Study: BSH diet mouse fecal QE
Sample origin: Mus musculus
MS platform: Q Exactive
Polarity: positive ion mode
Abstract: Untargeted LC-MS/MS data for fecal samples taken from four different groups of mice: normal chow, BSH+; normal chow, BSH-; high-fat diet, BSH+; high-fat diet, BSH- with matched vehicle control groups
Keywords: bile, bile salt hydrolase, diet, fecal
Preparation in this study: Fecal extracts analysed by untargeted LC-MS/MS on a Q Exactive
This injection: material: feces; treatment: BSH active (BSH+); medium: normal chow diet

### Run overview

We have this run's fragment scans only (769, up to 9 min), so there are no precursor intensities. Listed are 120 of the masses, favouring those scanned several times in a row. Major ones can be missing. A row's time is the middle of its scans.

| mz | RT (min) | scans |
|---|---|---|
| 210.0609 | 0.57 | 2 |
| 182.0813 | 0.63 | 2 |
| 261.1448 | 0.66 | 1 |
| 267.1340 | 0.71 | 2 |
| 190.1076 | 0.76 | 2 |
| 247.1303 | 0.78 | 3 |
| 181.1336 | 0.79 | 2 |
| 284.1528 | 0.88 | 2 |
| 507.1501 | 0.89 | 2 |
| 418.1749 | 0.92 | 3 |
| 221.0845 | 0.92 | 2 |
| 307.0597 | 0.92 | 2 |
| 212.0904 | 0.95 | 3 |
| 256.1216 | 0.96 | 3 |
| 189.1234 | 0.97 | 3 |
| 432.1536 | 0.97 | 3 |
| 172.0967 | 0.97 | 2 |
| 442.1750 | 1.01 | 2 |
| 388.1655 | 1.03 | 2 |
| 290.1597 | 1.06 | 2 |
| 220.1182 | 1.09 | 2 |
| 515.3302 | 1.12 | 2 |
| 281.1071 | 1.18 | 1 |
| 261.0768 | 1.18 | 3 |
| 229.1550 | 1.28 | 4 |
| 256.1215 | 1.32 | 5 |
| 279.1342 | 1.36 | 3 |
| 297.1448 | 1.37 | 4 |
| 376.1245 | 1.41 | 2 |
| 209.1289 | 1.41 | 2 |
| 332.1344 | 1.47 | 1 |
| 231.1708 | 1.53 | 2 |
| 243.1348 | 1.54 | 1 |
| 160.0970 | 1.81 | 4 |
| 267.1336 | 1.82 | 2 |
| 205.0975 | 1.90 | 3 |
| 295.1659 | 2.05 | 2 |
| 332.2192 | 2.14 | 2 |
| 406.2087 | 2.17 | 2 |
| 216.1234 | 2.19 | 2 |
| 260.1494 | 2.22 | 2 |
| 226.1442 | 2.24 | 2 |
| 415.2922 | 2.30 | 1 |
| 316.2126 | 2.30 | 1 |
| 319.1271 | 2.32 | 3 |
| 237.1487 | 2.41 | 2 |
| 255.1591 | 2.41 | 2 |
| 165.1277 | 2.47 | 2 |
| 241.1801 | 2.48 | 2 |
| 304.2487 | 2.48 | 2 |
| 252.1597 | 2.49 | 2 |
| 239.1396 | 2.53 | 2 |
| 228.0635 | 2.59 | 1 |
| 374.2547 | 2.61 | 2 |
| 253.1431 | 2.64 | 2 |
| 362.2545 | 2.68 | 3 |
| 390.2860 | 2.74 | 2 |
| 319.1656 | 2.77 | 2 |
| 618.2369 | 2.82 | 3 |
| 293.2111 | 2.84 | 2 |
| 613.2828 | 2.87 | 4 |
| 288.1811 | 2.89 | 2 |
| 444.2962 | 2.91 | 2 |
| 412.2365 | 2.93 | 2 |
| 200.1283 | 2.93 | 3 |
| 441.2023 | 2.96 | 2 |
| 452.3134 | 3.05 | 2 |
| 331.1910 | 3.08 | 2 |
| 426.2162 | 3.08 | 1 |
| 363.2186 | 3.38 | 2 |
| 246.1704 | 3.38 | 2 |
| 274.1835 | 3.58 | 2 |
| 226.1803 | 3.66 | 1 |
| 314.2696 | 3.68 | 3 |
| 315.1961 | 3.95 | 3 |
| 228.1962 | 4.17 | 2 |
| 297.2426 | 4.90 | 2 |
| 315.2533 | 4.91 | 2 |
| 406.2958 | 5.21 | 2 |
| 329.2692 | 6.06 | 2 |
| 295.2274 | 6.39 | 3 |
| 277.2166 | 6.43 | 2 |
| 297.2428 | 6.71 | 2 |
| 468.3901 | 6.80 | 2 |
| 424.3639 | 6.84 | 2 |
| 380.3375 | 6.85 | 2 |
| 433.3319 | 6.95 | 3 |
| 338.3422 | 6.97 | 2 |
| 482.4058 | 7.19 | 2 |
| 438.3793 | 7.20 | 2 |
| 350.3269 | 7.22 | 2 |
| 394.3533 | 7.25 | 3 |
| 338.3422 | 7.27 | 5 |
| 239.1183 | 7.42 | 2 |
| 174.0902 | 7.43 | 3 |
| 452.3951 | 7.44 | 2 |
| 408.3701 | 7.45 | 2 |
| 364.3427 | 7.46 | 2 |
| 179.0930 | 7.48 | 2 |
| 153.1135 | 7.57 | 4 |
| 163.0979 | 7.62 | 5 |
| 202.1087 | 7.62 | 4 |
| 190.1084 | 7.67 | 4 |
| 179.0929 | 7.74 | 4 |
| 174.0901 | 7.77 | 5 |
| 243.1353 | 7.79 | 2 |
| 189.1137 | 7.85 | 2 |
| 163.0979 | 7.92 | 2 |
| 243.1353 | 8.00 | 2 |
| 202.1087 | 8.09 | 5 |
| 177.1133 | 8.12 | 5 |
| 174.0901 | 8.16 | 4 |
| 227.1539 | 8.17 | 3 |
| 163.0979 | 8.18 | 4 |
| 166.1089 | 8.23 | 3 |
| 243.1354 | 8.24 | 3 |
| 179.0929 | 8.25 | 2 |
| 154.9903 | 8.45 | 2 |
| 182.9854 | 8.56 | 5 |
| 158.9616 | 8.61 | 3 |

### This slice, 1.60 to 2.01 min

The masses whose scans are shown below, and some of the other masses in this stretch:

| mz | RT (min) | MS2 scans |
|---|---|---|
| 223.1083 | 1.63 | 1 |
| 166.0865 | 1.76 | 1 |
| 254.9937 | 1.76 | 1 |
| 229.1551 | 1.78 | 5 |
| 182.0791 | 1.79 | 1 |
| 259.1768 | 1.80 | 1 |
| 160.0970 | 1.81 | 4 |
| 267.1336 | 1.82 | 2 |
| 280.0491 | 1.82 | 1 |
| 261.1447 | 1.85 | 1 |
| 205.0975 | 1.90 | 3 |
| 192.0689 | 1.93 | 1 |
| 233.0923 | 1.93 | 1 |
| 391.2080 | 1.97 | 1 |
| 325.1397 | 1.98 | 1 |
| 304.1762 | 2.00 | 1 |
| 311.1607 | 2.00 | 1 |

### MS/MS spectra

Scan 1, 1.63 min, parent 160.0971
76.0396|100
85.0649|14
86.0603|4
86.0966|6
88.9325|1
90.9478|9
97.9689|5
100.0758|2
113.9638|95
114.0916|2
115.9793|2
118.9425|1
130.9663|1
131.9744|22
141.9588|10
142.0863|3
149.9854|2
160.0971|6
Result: Likely formula C7H13NO3 ([M+H]+, ion C7H14NO3+). Much of the strong signal is not assigned to this ion.

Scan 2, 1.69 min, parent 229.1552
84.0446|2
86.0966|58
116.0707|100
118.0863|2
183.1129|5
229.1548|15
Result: Tentatively H-Ile-Pro-OH, CCC(C)C(N)C(=O)N1CCCC1C(=O)O or a related isomer (C11H20N2O3, [M+H]+). Class: Carboxylic acids and derivatives.
Structure candidates for C11H20N2O3 [M+H]+, most likely first: H-Ile-Pro-OH, CCC(C)C(N)C(=O)N1CCCC1C(=O)O, p=0.18; Leucylproline, CC(C)CC(N)C(=O)N1CCCC1C(=O)O, p=0.14; not listed, p=0.68
Annotated peaks: 86.0966 = C5H12N+; 116.0707 = C5H10NO2+; 183.1129 = C9H15N2O2+ (loss of C2H6O); 229.1548 = C11H21N2O3+ precursor

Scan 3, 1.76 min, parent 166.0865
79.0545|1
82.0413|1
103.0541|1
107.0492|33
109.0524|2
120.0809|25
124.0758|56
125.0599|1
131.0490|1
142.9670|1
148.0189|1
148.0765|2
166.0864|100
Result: The ion is C9H12NO2+.
Annotated peaks: 107.0492 = C7H7O+ (loss of C2H5NO); 120.0809 = C8H10N+ (loss of CH2O2); 124.0758 = C7H10NO+ (loss of C2H2O); 166.0864 = C9H12NO2+ precursor

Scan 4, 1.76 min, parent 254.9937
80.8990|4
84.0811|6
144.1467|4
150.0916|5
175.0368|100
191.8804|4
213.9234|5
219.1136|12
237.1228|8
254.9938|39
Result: Neutral losses: SO3 to 175.0368.

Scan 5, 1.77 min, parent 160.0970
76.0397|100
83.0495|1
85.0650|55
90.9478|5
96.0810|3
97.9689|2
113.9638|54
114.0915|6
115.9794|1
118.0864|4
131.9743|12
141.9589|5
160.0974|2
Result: Likely formula C7H13NO3 ([M+H]+, ion C7H14NO3+). Class: Carboxylic acids and derivatives.
Structure candidates for C7H13NO3 [M+H]+, most likely first: Gly-C5:0, CCCCC(=O)NCC(=O)O, p=0.07; Isovalerylglycine, CC(C)CC(=O)NCC(=O)O, p=0.07; not listed, p=0.86
Annotated peaks: 76.0397 = C2H6NO2+ (loss of C5H8O); 85.0650 = C5H9O+ (loss of C2H5NO2); 114.0915 = C6H12NO+ (loss of CH2O2); 118.0864 = C5H12NO2+ (loss of C2H2O); 160.0974 = C7H14NO3+ precursor

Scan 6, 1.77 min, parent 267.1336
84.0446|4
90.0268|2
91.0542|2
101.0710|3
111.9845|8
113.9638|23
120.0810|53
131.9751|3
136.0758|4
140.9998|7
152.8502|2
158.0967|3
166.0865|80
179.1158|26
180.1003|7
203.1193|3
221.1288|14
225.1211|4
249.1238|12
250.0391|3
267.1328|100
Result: [M+H]+ of C13H18N2O4; probably H-Thr-Phe-OH, CC(O)C(N)C(=O)NC(Cc1ccccc1)C(=O)O or a near isomer. Class: Carboxylic acids and derivatives.
Annotated peaks: 84.0446 = C4H6NO+; 120.0810 = C8H10N+; 136.0758 = C8H10NO+; 166.0865 = C9H12NO2+; 221.1288 = C12H17N2O2+ (loss of CH2O2); 249.1238 = C13H17N2O3+ (loss of H2O); 267.1328 = C13H19N2O4+ precursor

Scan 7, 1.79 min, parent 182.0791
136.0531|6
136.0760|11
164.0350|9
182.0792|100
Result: Comes out with scan 1, and together they fit one molecule, C7H13NO3, as [M+H]+ there and [M+Na]+ here. That would make the ion C7H13NNaO3+.

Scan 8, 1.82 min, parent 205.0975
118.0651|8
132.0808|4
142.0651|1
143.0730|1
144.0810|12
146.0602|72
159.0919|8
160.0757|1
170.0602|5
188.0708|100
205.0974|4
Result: Putatively Tryptophan (C11H12N2O2, [M+H]+): NC(Cc1c[nH]c2ccccc12)C(=O)O Ambiguous: O=C(O)CNCc1c[nH]c2ccccc12 fits too. Class: Organoheterocyclic compounds > Indoles and derivatives.
Annotated peaks: 118.0651 = C8H8N+ (loss of C3H5NO2); 132.0808 = C9H10N+ (loss of C2H3NO2); 142.0651 = C10H8N+ (loss of CH5NO2); 144.0810 = C10H10N+ (loss of CH3NO2); 146.0602 = C9H8NO+ (loss of C2H5NO); 159.0919 = C10H11N2+ (loss of CH2O2); 160.0757 = C10H10NO+ (loss of CH3NO); 170.0602 = C11H8NO+ (loss of H2O + NH3); 188.0708 = C11H10NO2+ (loss of NH3); 205.0974 = C11H13N2O2+ precursor

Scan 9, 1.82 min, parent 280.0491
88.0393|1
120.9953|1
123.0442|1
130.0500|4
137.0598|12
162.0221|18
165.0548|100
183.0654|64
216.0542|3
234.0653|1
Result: Best ion formula, uncertain: C9H14NO7S+. Much of the strong signal is not assigned to this ion.

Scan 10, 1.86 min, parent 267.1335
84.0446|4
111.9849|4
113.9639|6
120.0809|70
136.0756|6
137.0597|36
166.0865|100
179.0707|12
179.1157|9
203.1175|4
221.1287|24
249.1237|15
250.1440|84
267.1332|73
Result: [M+H]+ of C13H18N2O4; probably H-Thr-Phe-OH, CC(O)C(N)C(=O)NC(Cc1ccccc1)C(=O)O or a near isomer.
Structure candidates for C13H18N2O4 [M+H]+, most likely first: H-Thr-Phe-OH, CC(O)C(N)C(=O)NC(Cc1ccccc1)C(=O)O, p=0.48; not listed, p=0.52
Annotated peaks: 120.0809 = C8H10N+; 136.0756 = C8H10NO+; 137.0597 = C8H9O2+; 166.0865 = C9H12NO2+; 179.0707 = C10H11O3+ (loss of C3H8N2O); 203.1175 = C12H15N2O+ (loss of CH2O2 + H2O); 221.1287 = C12H17N2O2+ (loss of CH2O2); 249.1237 = C13H17N2O3+ (loss of H2O); 267.1332 = C13H19N2O4+ precursor

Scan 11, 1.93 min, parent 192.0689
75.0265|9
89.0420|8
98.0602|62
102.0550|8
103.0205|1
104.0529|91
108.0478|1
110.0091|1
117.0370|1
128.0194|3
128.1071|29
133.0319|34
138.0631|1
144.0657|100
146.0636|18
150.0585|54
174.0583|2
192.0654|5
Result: N-acetyl-dl-methionine, C7H13NO3S, [M+H]+, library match (level 2). SMILES C(=O)(O)C(CCSC)N=C(C)O Could also be CCCC(=O)NC(CS)C(=O)O.
Annotated peaks: 98.0602 = C5H8NO+ (loss of C2H6O2S); 102.0550 = C4H8NO2+ (loss of C3H6OS); 104.0529 = C4H10NS+ (loss of C3H4O3); 133.0319 = C5H9O2S+ (loss of C2H5NO); 144.0657 = C6H10NO3+ (loss of CH4S); 146.0636 = C6H12NOS+ (loss of CH2O2); 150.0585 = C5H12NO2S+ (loss of C2H2O); 174.0583 = C7H12NO2S+ (loss of H2O)

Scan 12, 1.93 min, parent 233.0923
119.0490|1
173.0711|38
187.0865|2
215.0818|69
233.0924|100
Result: Likely formula C12H12N2O3 ([M+H]+, ion C12H13N2O3+).
Structure candidates for C12H12N2O3 [M+H]+, most likely first: 4-(4-oxo-3,4-dihydroquinazolin-2-yl)butanoic acid, O=C(O)CCCc1nc2ccccc2c(=O)[nH]1, p=0.41; 3-(3-methoxyquinoxalin-2-yl)propanoic acid, COc1nc2ccccc2nc1CCC(=O)O, p=0.03; not listed, p=0.56
Annotated peaks: 173.0711 = C10H9N2O+ (loss of C2H4O2); 215.0818 = C12H11N2O2+ (loss of H2O); 233.0924 = C12H13N2O3+ precursor

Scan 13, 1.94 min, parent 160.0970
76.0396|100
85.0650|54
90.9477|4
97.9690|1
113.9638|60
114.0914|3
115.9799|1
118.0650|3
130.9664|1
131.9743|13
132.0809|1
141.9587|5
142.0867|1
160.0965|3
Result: Likely formula C7H13NO3 ([M+H]+, ion C7H14NO3+).
Structure candidates for C7H13NO3 [M+H]+, most likely first: Gly-C5:0, CCCCC(=O)NCC(=O)O, p=0.07; Isovalerylglycine, CC(C)CC(=O)NCC(=O)O, p=0.07; not listed, p=0.86
Annotated peaks: 76.0396 = C2H6NO2+ (loss of C5H8O); 85.0650 = C5H9O+ (loss of C2H5NO2); 160.0965 = C7H14NO3+ precursor

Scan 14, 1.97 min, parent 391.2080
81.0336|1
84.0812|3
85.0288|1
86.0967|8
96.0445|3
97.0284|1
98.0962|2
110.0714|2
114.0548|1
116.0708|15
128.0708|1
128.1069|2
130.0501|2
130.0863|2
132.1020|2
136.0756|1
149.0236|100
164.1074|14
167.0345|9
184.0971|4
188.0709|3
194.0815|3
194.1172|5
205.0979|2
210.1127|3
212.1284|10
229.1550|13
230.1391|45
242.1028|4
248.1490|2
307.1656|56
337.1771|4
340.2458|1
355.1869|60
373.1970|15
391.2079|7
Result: Best ion formula, uncertain: C17H31N2O8+.
Annotated peaks: 86.0967 = C5H12N+; 116.0708 = C5H10NO2+; 149.0236 = C8H5O3+; 164.1074 = C10H14NO+; 167.0345 = C8H7O4+; 194.1172 = C11H16NO2+; 212.1284 = C11H18NO3+; 229.1550 = C11H21N2O3+; 230.1391 = C11H20NO4+; 242.1028 = C11H16NO5+; 307.1656 = C16H23N2O4+; 337.1771 = C17H25N2O5+ (loss of 3 H2O); 355.1869 = C17H27N2O6+ (loss of 2 H2O); 373.1970 = C17H29N2O7+ (loss of H2O); 391.2079 = C17H31N2O8+ precursor

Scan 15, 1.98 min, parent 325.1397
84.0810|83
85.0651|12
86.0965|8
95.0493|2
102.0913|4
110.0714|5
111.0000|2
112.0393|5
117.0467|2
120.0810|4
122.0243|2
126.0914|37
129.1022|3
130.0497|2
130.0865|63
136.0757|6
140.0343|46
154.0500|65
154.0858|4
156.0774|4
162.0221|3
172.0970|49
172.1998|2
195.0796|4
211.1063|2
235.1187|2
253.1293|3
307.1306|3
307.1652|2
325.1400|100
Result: Best ion formula, uncertain: C15H21N2O6+. The call may need more than this one scan.
Annotated peaks: 84.0810 = C5H10N+; 85.0651 = C5H9O+; 86.0965 = C5H12N+; 102.0913 = C5H12NO+; 112.0393 = C5H6NO2+; 120.0810 = C8H10N+; 126.0914 = C7H12NO+; 130.0865 = C6H12NO2+; 136.0757 = C8H10NO+; 140.0343 = C6H6NO3+; 154.0500 = C7H8NO3+; 154.0858 = C8H12NO2+; 172.0970 = C8H14NO3+; 325.1400 = C15H21N2O6+ precursor

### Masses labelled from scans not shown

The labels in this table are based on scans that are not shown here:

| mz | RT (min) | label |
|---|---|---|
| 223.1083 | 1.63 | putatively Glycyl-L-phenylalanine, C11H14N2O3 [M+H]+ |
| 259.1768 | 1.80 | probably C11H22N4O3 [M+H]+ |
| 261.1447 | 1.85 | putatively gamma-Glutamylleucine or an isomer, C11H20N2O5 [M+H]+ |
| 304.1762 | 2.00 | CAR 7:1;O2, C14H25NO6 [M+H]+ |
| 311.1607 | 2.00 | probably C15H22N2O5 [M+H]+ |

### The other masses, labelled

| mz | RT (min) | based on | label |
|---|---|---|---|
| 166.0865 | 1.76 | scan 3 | C9H12NO2+ |
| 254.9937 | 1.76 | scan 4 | unlabelled |
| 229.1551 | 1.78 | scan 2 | tentatively H-Ile-Pro-OH or an isomer, C11H20N2O3 [M+H]+ |
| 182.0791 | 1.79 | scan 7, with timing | probably [M+Na]+ of the molecule that gives 160.0970 (C7H13NO3) |
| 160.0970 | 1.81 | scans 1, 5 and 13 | probably C7H13NO3 [M+H]+ (the spectrum may be mixed) |
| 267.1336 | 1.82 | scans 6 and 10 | likely H-Thr-Phe-OH or an isomer, C13H18N2O4 [M+H]+ |
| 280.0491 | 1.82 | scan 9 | tentatively C9H14NO7S+ (the spectrum may be mixed) |
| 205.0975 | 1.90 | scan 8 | putatively Tryptophan or an isomer, C11H12N2O2 [M+H]+ |
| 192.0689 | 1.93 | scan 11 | putatively N-acetyl-dl-methionine or an isomer, C7H13NO3S [M+H]+ |
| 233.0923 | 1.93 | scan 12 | probably C12H12N2O3 [M+H]+ |
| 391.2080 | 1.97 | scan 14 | tentatively C17H31N2O8+ |
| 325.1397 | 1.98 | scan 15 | tentatively C15H21N2O6+ |

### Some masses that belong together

- At 1.81 min, 2 masses probably come from one molecule, C7H13NO3: 160.0970 [M+H]+ and 182.0791 [M+Na]+.